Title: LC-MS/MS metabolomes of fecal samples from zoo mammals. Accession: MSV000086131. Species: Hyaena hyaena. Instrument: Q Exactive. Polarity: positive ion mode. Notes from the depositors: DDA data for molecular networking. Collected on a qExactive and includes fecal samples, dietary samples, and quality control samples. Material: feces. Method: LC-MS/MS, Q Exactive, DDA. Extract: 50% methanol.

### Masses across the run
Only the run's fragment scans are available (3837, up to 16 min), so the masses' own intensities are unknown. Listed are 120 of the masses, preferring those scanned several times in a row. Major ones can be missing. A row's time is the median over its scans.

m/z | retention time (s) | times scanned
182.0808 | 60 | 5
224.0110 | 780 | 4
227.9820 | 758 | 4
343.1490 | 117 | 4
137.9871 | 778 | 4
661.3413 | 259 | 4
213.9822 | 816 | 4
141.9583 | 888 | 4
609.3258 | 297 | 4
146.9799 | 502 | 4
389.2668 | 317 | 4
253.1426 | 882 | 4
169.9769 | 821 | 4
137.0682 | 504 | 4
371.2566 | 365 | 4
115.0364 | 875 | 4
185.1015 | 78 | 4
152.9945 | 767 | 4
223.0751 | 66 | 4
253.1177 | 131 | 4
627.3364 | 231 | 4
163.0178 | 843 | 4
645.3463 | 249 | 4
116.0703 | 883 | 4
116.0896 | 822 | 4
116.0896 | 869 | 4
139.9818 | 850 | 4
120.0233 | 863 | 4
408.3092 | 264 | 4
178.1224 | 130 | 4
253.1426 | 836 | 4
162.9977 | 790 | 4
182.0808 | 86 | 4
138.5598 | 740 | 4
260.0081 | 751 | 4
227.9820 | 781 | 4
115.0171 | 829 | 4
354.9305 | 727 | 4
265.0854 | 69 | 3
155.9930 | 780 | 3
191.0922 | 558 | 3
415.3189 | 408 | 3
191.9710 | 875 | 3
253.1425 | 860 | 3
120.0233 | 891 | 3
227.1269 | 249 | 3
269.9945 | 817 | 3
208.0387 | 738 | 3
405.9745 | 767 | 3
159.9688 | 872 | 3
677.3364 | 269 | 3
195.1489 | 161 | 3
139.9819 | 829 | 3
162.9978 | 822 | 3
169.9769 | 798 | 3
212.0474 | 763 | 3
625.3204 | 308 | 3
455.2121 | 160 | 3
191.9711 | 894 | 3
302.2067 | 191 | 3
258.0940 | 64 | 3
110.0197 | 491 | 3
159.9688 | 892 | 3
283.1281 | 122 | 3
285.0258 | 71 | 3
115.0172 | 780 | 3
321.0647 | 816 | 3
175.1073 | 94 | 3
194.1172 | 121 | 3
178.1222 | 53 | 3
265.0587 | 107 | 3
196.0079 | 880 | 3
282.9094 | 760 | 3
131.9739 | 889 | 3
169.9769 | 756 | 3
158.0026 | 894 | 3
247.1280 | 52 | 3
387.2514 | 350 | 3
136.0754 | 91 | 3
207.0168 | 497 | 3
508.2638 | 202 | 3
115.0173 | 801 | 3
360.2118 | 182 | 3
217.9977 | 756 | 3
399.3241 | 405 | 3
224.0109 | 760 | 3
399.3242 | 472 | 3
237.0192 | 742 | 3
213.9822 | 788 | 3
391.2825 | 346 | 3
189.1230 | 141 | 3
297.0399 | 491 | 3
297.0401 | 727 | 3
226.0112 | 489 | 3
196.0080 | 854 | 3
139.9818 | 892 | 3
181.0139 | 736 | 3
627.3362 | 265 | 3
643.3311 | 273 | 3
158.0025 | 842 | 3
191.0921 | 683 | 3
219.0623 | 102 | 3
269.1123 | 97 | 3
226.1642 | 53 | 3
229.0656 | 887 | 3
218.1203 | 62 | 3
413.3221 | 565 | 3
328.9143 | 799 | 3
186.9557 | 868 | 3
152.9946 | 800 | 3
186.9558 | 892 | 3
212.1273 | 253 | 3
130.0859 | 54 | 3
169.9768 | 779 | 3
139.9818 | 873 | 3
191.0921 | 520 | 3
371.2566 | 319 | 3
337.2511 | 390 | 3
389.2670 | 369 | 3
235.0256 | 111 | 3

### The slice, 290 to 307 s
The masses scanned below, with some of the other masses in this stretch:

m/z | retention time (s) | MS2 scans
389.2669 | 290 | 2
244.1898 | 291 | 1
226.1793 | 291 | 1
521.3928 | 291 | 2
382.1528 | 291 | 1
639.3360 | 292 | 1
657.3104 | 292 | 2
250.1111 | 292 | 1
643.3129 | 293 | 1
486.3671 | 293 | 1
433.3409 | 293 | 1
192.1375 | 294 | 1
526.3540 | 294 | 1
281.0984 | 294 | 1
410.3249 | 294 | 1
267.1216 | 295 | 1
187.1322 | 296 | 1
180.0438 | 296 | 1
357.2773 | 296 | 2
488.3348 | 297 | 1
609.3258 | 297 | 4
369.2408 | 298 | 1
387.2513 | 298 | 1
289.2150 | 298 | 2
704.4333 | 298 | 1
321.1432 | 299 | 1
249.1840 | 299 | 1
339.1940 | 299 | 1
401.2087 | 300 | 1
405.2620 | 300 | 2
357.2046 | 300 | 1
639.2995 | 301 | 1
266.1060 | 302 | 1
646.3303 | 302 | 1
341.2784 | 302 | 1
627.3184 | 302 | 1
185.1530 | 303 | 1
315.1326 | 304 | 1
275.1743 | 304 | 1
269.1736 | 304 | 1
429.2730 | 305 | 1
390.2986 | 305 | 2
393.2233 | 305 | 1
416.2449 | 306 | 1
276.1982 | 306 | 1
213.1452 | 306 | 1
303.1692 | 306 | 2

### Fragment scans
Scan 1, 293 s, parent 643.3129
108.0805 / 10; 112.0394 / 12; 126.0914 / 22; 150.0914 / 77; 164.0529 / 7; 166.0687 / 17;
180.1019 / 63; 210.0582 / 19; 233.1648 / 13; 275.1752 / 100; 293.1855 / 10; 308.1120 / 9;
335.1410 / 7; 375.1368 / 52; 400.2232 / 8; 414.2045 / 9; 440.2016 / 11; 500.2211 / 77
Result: Likely formula C33H46N4O7S ([M+H]+, ion C33H47N4O7S+).
Peak formulas, by exact mass: 108.0805 C7H10N+; 112.0394 C5H6NO2+; 126.0914 C7H12NO+; 150.0914 C9H12NO+; 164.0529 C9H10NS+; 166.0687 C9H12NS+; 180.1019 C10H14NO2+; 210.0582 C10H12NO2S+; 233.1648 C14H21N2O+; 275.1752 C16H23N2O2+; 293.1855 C16H25N2O3+; 308.1120 C15H18NO6+; 375.1368 C19H23N2O4S+; 400.2232 C22H30N3O4+; 414.2045 C19H32N3O5S+; 500.2211 C26H34N3O5S+ (C7H13NO2 lost)

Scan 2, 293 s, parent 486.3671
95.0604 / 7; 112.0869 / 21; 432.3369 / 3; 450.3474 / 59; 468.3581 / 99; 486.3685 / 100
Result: Likely formula C29H47N3O3 ([M+H]+, ion C29H48N3O3+). Likely class: Steroids and steroid derivatives.
Candidates for C29H47N3O3 [M+H]+, with the chance of each: 0.10 CC(CCC(=O)NCCc1cnc[nH]1)C1CCC2C3CC(O)C4CC(O)CCC4(C)C3CCC12C (in silico); 0.90 none of these
Peak formulas, by exact mass: 95.0604 C5H7N2+; 112.0869 C5H10N3+; 450.3474 C29H44N3O+ (2 H2O lost); 468.3581 C29H46N3O2+ (H2O lost); 486.3685 C29H48N3O3+ precursor

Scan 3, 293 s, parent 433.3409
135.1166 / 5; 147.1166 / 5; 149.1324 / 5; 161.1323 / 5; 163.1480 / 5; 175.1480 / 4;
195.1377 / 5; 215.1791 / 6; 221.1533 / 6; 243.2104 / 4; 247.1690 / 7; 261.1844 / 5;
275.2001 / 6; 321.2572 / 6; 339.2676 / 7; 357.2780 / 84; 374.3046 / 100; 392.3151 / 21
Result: Composition C26H45N2O3+; not identified further. Another ion of the same compound would help confirm this.
Peak formulas, by exact mass: 135.1166 C10H15+; 147.1166 C11H15+; 149.1324 C11H17+; 161.1323 C12H17+; 163.1480 C12H19+; 175.1480 C13H19+; 195.1377 C12H19O2+; 215.1791 C16H23+; 221.1533 C14H21O2+; 247.1690 C16H23O2+ (C10H22N2O lost); 261.1844 C17H25O2+ (C9H20N2O lost); 275.2001 C18H27O2+ (C8H18N2O lost); 321.2572 C24H33+; 339.2676 C24H35O+; 357.2780 C24H37O2+ (C2H8N2O lost); 374.3046 C24H40NO2+ (C2H5NO lost); 392.3151 C24H42NO3+ (C2H3N lost)

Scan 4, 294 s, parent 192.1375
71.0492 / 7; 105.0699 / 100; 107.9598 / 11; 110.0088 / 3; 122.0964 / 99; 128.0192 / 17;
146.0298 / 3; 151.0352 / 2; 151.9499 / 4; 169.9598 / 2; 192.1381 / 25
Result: Likely formula C12H17NO ([M+H]+, ion C12H18NO+).
Peak formulas, by exact mass: 71.0492 C4H7O+ (C8H11N lost); 105.0699 C8H9+ (C4H9NO lost); 122.0964 C8H12N+ (C4H6O lost); 192.1381 C12H18NO+ precursor

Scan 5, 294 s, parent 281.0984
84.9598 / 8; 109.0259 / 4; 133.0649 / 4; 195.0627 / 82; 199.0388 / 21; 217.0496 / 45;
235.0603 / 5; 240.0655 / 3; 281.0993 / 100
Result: Tentative composition C12H18NaO6+.
Candidates for C12H18O6 [M+Na]+, with the chance of each: 0.22 CC(=O)C1(C)CC2(O)OC(C)(C(C)=O)OC2(C)O1; 0.17 4,8,12-trimethyl-1,5,9-trioxacyclododecane-2,6,10-trione, CC1CC(=O)OC(C)CC(=O)OC(C)CC(=O)O1; 0.04 3,8,12-trimethyl-1,5,9-trioxacyclododecane-2,6,10-trione, CC1CC(=O)OCC(C)C(=O)OC(C)CC(=O)O1; 0.57 none of these
Peak formulas, by exact mass: 109.0259 C4H6NaO2+ (C8H12O4 lost); 133.0649 C9H9O+; 195.0627 C8H12NaO4+ (C4H6O2 lost); 281.0993 C12H18NaO6+ precursor

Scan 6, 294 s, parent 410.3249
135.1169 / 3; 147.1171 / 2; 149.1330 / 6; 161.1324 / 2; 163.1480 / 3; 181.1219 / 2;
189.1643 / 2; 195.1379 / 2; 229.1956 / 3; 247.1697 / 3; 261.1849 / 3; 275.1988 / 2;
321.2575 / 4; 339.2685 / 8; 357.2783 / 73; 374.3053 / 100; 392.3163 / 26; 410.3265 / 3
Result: Composition C24H44NO4+; not identified further.
Peak formulas, by exact mass: 149.1330 C11H17+; 339.2685 C24H35O+; 357.2783 C24H37O2+ (2 H2O + NH3 lost); 374.3053 C24H40NO2+ (2 H2O lost); 392.3163 C24H42NO3+ (H2O lost); 410.3265 C24H44NO4+ precursor

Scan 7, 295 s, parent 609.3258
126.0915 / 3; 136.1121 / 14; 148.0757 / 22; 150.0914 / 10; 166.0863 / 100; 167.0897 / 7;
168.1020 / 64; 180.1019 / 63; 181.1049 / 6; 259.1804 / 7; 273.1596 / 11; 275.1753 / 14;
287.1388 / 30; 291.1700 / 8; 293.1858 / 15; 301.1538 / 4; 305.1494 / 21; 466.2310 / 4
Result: Likely formula C33H44N4O7 ([M+H]+, ion C33H45N4O7+). Likely class: Tetrapyrroles and derivatives.
Peak formulas, by exact mass: 136.1121 C9H14N+; 148.0757 C9H10NO+; 150.0914 C9H12NO+; 166.0863 C9H12NO2+; 168.1020 C9H14NO2+; 180.1019 C10H14NO2+; 259.1804 C16H23N2O+; 273.1596 C16H21N2O2+; 275.1753 C16H23N2O2+; 287.1388 C16H19N2O3+; 291.1700 C16H23N2O3+; 293.1858 C16H25N2O3+; 305.1494 C16H21N2O4+

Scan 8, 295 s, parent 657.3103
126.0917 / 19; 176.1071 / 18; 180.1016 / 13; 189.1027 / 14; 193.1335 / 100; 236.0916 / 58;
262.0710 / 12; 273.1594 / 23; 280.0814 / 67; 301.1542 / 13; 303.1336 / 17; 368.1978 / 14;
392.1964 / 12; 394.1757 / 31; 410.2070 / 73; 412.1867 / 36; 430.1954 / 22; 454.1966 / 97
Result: Tentative composition C33H45N4O10+.
Peak formulas, by exact mass: 126.0917 C7H12NO+; 176.1071 C11H14NO+; 180.1016 C10H14NO2+; 189.1027 C11H13N2O+; 193.1335 C11H17N2O+; 236.0916 C12H14NO4+; 262.0710 C13H12NO5+; 273.1594 C16H21N2O2+; 280.0814 C13H14NO6+; 301.1542 C17H21N2O3+; 303.1336 C16H19N2O4+; 368.1978 C21H26N3O3+; 392.1964 C23H26N3O3+; 394.1757 C22H24N3O4+; 410.2070 C23H28N3O4+; 412.1867 C22H26N3O5+; 430.1954 C19H30N2O9+•; 454.1966 C24H28N3O6+

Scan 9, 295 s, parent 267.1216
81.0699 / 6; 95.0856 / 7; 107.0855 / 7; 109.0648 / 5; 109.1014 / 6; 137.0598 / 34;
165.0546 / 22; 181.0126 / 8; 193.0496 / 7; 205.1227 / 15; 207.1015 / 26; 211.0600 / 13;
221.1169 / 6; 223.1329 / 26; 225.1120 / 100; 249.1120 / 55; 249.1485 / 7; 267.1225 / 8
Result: Composition C14H19O5+; not identified further.
Peak formulas, by exact mass: 81.0699 C6H9+ (C8H10O5 lost); 95.0856 C7H11+ (C7H8O5 lost); 107.0855 C8H11+ (C6H8O5 lost); 109.0648 C7H9O+ (C7H10O4 lost); 109.1014 C8H13+ (C6H6O5 lost); 137.0598 C8H9O2+ (C6H10O3 lost); 165.0546 C9H9O3+ (C5H10O2 lost); 181.0126 C8H5O5+ (C6H14 lost); 193.0496 C10H9O4+ (C4H10O lost); 205.1227 C13H17O2+ (CH2O3 lost); 207.1015 C12H15O3+ (C2H4O2 lost); 211.0600 C10H11O5+ (C4H8 lost); 221.1169 C13H17O3+ (CH2O2 lost); 223.1329 C13H19O3+ (CO2 lost); 225.1120 C12H17O4+ (C2H2O lost); 249.1120 C14H17O4+ (H2O lost); 267.1225 C14H19O5+ precursor

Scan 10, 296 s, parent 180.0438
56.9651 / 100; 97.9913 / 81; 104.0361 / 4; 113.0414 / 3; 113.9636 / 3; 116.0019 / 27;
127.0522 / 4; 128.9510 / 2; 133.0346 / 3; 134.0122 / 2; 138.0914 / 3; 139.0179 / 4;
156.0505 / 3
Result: Likely calcium adduct ion: CaC6H10N3O+.

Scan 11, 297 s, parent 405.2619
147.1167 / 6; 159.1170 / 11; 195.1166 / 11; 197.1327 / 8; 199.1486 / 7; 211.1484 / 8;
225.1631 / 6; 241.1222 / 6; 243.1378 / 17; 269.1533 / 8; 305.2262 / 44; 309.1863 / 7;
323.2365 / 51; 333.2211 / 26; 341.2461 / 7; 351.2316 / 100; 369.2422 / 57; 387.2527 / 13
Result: C24H36O5, seen as [M+H]+. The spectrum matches 3a-7,12-diketo-cholanic-acid, CC(CCC(=O)O)C1CCC2C3C(=O)CC4CC(O)CCC4(C)C3CC(=O)C12C (MSI level 2). Class: Steroids and steroid derivatives.
Peak formulas, by exact mass: 147.1167 C11H15+; 159.1170 C12H15+; 195.1166 C15H15+; 197.1327 C15H17+; 199.1486 C15H19+; 211.1484 C16H19+ (C8H18O5 lost); 243.1378 C16H19O2+ (C8H18O3 lost); 305.2262 C23H29+; 323.2365 C23H31O+; 333.2211 C24H29O+; 351.2316 C24H31O2+ (3 H2O lost); 369.2422 C24H33O3+ (2 H2O lost); 387.2527 C24H35O4+ (H2O lost)

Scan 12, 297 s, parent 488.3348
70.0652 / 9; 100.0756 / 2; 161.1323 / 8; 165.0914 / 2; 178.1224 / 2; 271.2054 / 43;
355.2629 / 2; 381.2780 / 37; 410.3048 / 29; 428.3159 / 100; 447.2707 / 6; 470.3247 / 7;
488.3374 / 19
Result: Composition C29H46NO5+; not identified further. Likely class: Steroids and steroid derivatives.
Peak formulas, by exact mass: 70.0652 C4H8N+; 161.1323 C12H17+; 271.2054 C19H27O+; 381.2780 C26H37O2+ (C3H9NO3 lost); 410.3048 C27H40NO2+ (C2H6O3 lost); 428.3159 C27H42NO3+ (C2H4O2 lost); 470.3247 C29H44NO4+ (H2O lost); 488.3374 C29H46NO5+ precursor

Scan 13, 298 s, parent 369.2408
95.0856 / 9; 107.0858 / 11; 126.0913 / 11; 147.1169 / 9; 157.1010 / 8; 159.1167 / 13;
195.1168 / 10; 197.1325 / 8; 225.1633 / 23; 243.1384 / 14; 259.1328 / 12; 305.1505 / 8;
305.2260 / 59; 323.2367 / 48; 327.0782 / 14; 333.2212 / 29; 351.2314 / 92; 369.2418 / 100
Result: Comes out with scan 11, and together they fit one molecule, C24H36O5, as [M+H]+ there and [M+H-2H2O]+ here. That would make the ion C24H33O3+.
Peak formulas, by exact mass: 95.0856 C7H11+; 107.0858 C8H11+; 147.1169 C11H15+; 157.1010 C12H13+; 159.1167 C12H15+; 195.1168 C15H15+ (C9H18O3 lost); 197.1325 C15H17+ (C9H16O3 lost); 225.1633 C17H21+ (C7H12O3 lost); 243.1384 C16H19O2+ (C8H14O lost); 259.1328 C16H19O3+ (C8H14 lost); 305.2260 C23H29+ (CH2O2 + H2O lost); 323.2367 C23H31O+ (CH2O2 lost); 333.2212 C24H29O+ (2 H2O lost); 351.2314 C24H31O2+ (H2O lost); 369.2418 C24H33O3+ precursor

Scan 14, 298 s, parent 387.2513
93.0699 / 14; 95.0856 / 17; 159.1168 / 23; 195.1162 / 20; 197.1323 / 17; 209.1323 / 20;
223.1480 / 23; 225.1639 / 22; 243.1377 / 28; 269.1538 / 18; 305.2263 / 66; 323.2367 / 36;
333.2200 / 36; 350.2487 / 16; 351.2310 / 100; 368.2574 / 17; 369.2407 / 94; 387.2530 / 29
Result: Appears at about the same time as scan 11, and together they fit one molecule, C24H36O5, as [M+H]+ there and [M+H-H2O]+ here. That would make the ion C24H35O4+.
Candidates, with the chance of each: 0.08 3a-7,12-diketo-cholanic-acid, CC(CCC(=O)O)C1CCC2C3C(=O)CC4CC(O)CCC4(C)C3CC(=O)C12C as [M+H-H2O]+; 0.08 3,12-Dioxo-5beta-chol-7-en-24-oic Acid, CC(CCC(=O)O)C1CCC2C3=CCC4CC(=O)CCC4(C)C3CC(=O)C21C as [M+H]+; 0.84 none of these
Peak formulas, by exact mass: 93.0699 C7H9+; 95.0856 C7H11+; 159.1168 C12H15+; 195.1162 C15H15+ (C9H20O4 lost); 197.1323 C15H17+ (C9H18O4 lost); 209.1323 C16H17+ (C8H18O4 lost); 223.1480 C17H19+ (C7H16O4 lost); 225.1639 C17H21+ (C7H14O4 lost); 243.1377 C16H19O2+ (C8H16O2 lost); 269.1538 C18H21O2+ (C6H14O2 lost); 305.2263 C23H29+; 323.2367 C23H31O+ (CH2O2 + H2O lost); 333.2200 C24H29O+ (3 H2O lost); 351.2310 C24H31O2+ (2 H2O lost); 387.2530 C24H35O4+ precursor

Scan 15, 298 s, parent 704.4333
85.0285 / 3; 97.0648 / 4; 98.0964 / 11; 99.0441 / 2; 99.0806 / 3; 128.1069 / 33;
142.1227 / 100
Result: [M+H]+ of C39H61NO10; a weak lead is Spinosyn P, CCC1CCCC(OC2CCC(N(C)C)C(C)O2)C(C)C(=O)C2=CC3C(C=CC4CC(OC5OC(C)C(O)C(O)C5OC)CC43)C2CC(=O)O1 or something close to it. Likely class: Organooxygen compounds.
Candidates for C39H61NO10 [M+H]+, with the chance of each: 0.17 Spinosyn P, CCC1CCCC(OC2CCC(N(C)C)C(C)O2)C(C)C(=O)C2=CC3C(C=CC4CC(OC5OC(C)C(O)C(O)C5OC)CC43)C2CC(=O)O1; 0.13 COC1C(OC2CC3C=CC4C5CC(=O)OC(C)CCCC(OC6CCC(N(C)C)C(C)O6)C(C)C(=O)C5=CC4C3C2)OC(C)C(O)C1OC; 0.08 CCC1CCCC(OC2CCC(N(C)C)C(C)O2)C(C)C(=O)C2=CC3C(C=C(C)C4CC(OC5OC(C)C(O)C(O)C5OC)CC43)C2C(=O)O1; 0.07 CCC1CCCC(OC2CCC(N(C)C)C(C)O2)C(C)C(=O)C2=CC3C(C=CC4CC(OC5OC(C)C(O)C(OC)C5OC)CC43)C2C(=O)O1; 0.03 COC1C(C)OC(OC2CC3C=CC4C5CC(=O)OC(C)CCCC(OC6CCC(N(C)C)C(C)O6)C(C)C(=O)C5=CC4C3C2)C(O)C1OC (in silico); 0.52 none of these
Peak formulas, by exact mass: 97.0648 C6H9O+; 98.0964 C6H12N+; 128.1069 C7H14NO+; 142.1227 C8H16NO+

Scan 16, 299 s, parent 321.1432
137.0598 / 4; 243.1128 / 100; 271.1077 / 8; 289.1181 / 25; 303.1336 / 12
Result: Likely formula C16H20N2O5 ([M+H]+, ion C16H21N2O5+).
Peak formulas, by exact mass: 137.0598 C8H9O2+ (C8H12N2O3 lost); 243.1128 C14H15N2O2+ (C2H6O3 lost); 271.1077 C15H15N2O3+; 289.1181 C15H17N2O4+ (CH4O lost); 303.1336 C16H19N2O4+ (H2O lost)

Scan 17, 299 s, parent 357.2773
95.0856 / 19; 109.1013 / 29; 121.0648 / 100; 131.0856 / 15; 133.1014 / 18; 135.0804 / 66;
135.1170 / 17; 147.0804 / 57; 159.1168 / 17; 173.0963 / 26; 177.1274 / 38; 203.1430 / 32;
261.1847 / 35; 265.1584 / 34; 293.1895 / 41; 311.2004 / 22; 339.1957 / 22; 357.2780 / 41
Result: Tentative composition C24H37O2+.
Peak formulas, by exact mass: 95.0856 C7H11+; 109.1013 C8H13+; 121.0648 C8H9O+; 131.0856 C10H11+; 133.1014 C10H13+; 135.0804 C9H11O+; 135.1170 C10H15+; 147.0804 C10H11O+; 159.1168 C12H15+ (C12H22O2 lost); 173.0963 C12H13O+ (C12H24O lost); 177.1274 C12H17O+ (C12H20O lost); 203.1430 C14H19O+ (C10H18O lost); 261.1847 C17H25O2+ (C7H12 lost); 357.2780 C24H37O2+ precursor

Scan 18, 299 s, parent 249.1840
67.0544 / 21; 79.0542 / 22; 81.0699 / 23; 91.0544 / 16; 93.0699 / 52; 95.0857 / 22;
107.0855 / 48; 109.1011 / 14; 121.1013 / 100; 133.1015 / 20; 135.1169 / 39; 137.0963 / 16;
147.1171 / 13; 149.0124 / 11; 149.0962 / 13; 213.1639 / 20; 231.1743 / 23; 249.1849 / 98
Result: Composition C16H25O2+; not identified further.
Peak formulas, by exact mass: 67.0544 C5H7+ (C11H18O2 lost); 79.0542 C6H7+ (C10H18O2 lost); 81.0699 C6H9+ (C10H16O2 lost); 91.0544 C7H7+ (C9H18O2 lost); 93.0699 C7H9+ (C9H16O2 lost); 95.0857 C7H11+ (C9H14O2 lost); 107.0855 C8H11+ (C8H14O2 lost); 109.1011 C8H13+ (C8H12O2 lost); 121.1013 C9H13+ (C7H12O2 lost); 133.1015 C10H13+ (C6H12O2 lost); 135.1169 C10H15+ (C6H10O2 lost); 137.0963 C9H13O+ (C7H12O lost); 147.1171 C11H15+ (C5H10O2 lost); 149.0962 C10H13O+ (C6H12O lost); 213.1639 C16H21+ (2 H2O lost); 231.1743 C16H23O+ (H2O lost); 249.1849 C16H25O2+ precursor

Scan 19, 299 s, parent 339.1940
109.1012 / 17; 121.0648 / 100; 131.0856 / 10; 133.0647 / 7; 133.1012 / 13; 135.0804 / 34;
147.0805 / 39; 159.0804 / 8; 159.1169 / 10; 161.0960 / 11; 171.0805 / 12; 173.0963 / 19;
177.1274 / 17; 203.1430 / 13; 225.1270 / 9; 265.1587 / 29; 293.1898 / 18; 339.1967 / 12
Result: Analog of 17alpha-Ethinylestradiol-3-methylether (C#CC1(O)CCC2C3CCc4cc(OC)ccc4C3CCC21C); mass difference +27.9949, +CO. Ion C22H27O3+, neutral C22H26O3. The link is tentative.
Peak formulas, by exact mass: 109.1012 C8H13+; 121.0648 C8H9O+; 131.0856 C10H11+; 133.0647 C9H9O+; 133.1012 C10H13+; 135.0804 C9H11O+; 147.0805 C10H11O+ (C12H16O2 lost); 159.0804 C11H11O+ (C11H16O2 lost); 159.1169 C12H15+ (C10H12O3 lost); 161.0960 C11H13O+ (C11H14O2 lost); 171.0805 C12H11O+ (C10H16O2 lost); 173.0963 C12H13O+ (C10H14O2 lost); 177.1274 C12H17O+ (C10H10O2 lost); 225.1270 C16H17O+ (C6H10O2 lost); 265.1587 C19H21O+ (C3H6O2 lost); 293.1898 C21H25O+ (CH2O2 lost); 339.1967 C22H27O3+ precursor

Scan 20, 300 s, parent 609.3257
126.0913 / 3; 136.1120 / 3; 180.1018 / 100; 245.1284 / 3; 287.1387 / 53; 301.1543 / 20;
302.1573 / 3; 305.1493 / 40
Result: Tentative composition C33H45N4O7+. Likely class: Tetrapyrroles and derivatives.
Peak formulas, by exact mass: 180.1018 C10H14NO2+; 287.1387 C16H19N2O3+; 301.1543 C17H21N2O3+; 305.1493 C16H21N2O4+

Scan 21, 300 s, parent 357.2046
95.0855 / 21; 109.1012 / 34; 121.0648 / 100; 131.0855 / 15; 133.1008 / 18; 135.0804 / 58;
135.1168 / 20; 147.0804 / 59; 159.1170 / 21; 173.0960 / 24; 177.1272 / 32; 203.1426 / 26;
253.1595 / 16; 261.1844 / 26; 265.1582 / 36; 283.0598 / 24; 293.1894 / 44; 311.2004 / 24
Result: Composition C22H29O4+; not identified further.
Peak formulas, by exact mass: 95.0855 C7H11+; 109.1012 C8H13+; 121.0648 C8H9O+; 131.0855 C10H11+; 133.1008 C10H13+; 135.0804 C9H11O+; 135.1168 C10H15+; 147.0804 C10H11O+; 159.1170 C12H15+ (C10H14O4 lost); 173.0960 C12H13O+ (C10H16O3 lost); 177.1272 C12H17O+ (C10H12O3 lost); 203.1426 C14H19O+ (C8H10O3 lost); 253.1595 C18H21O+ (C4H8O3 lost); 261.1844 C17H25O2+ (C5H4O2 lost); 265.1582 C19H21O+ (C3H8O3 lost); 293.1894 C21H25O+ (CH2O2 + H2O lost); 311.2004 C21H27O2+ (CH2O2 lost)

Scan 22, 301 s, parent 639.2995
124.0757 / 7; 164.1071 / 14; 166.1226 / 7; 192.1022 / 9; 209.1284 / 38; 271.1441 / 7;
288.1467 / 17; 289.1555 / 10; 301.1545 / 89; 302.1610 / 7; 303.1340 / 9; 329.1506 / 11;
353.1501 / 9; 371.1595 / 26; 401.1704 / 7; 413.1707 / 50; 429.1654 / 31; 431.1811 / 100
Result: Tentative composition C33H43N4O9+. Another ion of the same compound would help confirm this.
Peak formulas, by exact mass: 124.0757 C7H10NO+; 164.1071 C10H14NO+; 166.1226 C10H16NO+; 192.1022 C11H14NO2+; 209.1284 C11H17N2O2+; 271.1441 C16H19N2O2+; 288.1467 C16H20N2O3+•; 289.1555 C16H21N2O3+; 301.1545 C17H21N2O3+; 303.1340 C16H19N2O4+; 329.1506 C18H21N2O4+; 353.1501 C20H21N2O4+; 371.1595 C20H23N2O5+; 401.1704 C21H25N2O6+; 413.1707 C22H25N2O6+; 429.1654 C22H25N2O7+; 431.1811 C22H27N2O7+

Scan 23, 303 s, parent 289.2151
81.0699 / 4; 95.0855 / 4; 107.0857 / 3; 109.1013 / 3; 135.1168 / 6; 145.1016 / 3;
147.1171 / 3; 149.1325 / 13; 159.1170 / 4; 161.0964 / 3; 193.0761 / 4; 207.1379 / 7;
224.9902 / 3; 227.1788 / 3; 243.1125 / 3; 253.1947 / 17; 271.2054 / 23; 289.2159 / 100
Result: Likely formula C19H28O2 ([M+H]+, ion C19H29O2+). Likely class: Steroids and steroid derivatives.
Peak formulas, by exact mass: 81.0699 C6H9+; 95.0855 C7H11+ (C12H18O2 lost); 107.0857 C8H11+ (C11H18O2 lost); 109.1013 C8H13+ (C11H16O2 lost); 135.1168 C10H15+ (C9H14O2 lost); 145.1016 C11H13+ (C8H16O2 lost); 147.1171 C11H15+ (C8H14O2 lost); 149.1325 C11H17+ (C8H12O2 lost); 159.1170 C12H15+ (C7H14O2 lost); 161.0964 C11H13O+ (C8H16O lost); 207.1379 C13H19O2+ (C6H10 lost); 227.1788 C17H23+ (C2H6O2 lost); 253.1947 C19H25+ (2 H2O lost); 271.2054 C19H27O+ (H2O lost); 289.2159 C19H29O2+ precursor

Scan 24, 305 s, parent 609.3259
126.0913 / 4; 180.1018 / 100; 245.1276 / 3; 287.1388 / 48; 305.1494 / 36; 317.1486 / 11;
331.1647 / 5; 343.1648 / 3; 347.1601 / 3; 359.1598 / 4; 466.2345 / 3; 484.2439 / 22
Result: Likely formula C33H44N4O7 ([M+H]+, ion C33H45N4O7+). Likely class: Tetrapyrroles and derivatives.
Candidates for C33H44N4O7 [M+H]+, with the chance of each: 0.13 CCC1=C(C)C(Cc2[nH]c(Cc3[nH]c(CC4NC(=O)C(C)=C4CCO)c(C)c3CCC(=O)O)c(CCC(=O)O)c2C)NC1=O; 0.87 none of these
Peak formulas, by exact mass: 126.0913 C7H12NO+; 180.1018 C10H14NO2+; 287.1388 C16H19N2O3+; 305.1494 C16H21N2O4+; 317.1486 C17H21N2O4+; 331.1647 C18H23N2O4+; 484.2439 C26H34N3O6+ (C7H11NO lost)

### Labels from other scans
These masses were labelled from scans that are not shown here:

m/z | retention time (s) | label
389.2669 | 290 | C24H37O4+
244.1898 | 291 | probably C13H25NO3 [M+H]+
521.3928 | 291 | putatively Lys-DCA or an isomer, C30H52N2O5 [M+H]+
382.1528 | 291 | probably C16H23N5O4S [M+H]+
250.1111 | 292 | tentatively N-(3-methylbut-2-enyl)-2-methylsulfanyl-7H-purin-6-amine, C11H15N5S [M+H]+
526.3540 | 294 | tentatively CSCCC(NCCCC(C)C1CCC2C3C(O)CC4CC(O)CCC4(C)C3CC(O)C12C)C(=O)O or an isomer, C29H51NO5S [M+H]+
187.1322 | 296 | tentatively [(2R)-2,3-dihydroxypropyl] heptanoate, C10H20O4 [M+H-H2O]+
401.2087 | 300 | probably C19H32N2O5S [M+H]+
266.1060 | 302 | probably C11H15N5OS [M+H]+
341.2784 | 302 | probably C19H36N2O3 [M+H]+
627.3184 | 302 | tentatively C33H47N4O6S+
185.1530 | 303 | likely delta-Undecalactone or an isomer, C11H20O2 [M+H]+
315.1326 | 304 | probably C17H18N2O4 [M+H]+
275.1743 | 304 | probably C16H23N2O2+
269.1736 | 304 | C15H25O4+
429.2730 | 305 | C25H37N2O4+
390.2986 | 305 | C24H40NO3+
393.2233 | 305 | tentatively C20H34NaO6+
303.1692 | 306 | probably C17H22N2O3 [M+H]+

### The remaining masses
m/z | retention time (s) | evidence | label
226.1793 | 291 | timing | probably [M+H-H2O]+ of the molecule that gives 244.1898 (C13H25NO3)
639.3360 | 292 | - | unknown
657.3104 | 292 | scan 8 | tentatively C33H45N4O10+
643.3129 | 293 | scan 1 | probably C33H46N4O7S [M+H]+
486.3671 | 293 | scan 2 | probably C29H47N3O3 [M+H]+
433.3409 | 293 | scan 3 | probably C26H45N2O3+
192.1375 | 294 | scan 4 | probably C12H17NO [M+H]+
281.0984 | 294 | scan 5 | tentatively C12H18NaO6+
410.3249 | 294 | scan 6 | C24H44NO4+
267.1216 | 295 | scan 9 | C14H19O5+
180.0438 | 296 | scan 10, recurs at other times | probably a calcium adduct ion (perhaps background, or a peak's tail)
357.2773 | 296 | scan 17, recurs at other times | tentatively C24H37O2+ (perhaps background, or a peak's tail)
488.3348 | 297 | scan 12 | C29H46NO5+
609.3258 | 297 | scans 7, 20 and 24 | probably C33H44N4O7 [M+H]+
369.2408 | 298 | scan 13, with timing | probably [M+H-2H2O]+ of the molecule that gives 405.2620 (putatively 3a-7,12-diketo-cholanic-acid)
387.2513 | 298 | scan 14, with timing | probably [M+H-H2O]+ of the molecule that gives 405.2620 (putatively 3a-7,12-diketo-cholanic-acid)
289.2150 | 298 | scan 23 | probably C19H28O2 [M+H]+
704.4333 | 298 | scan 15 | tentatively Spinosyn P or an isomer, C39H61NO10 [M+H]+
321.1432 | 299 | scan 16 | probably C16H20N2O5 [M+H]+
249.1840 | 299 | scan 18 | C16H25O2+
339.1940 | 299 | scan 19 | C22H27O3+
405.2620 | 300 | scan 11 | putatively 3a-7,12-diketo-cholanic-acid, C24H36O5 [M+H]+
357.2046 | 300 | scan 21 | C22H29O4+
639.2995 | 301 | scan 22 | tentatively C33H43N4O9+
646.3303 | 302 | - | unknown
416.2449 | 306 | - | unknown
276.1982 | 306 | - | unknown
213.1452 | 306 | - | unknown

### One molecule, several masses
- At 291 s, 2 masses probably come from one molecule, C13H25NO3: 244.1898 [M+H]+ and 226.1793 [M+H-H2O]+.
- At 300 s, 3 masses probably come from one molecule, putatively 3a-7,12-diketo-cholanic-acid (C24H36O5): 405.2620 [M+H]+, 387.2513 [M+H-H2O]+ and 369.2408 [M+H-2H2O]+.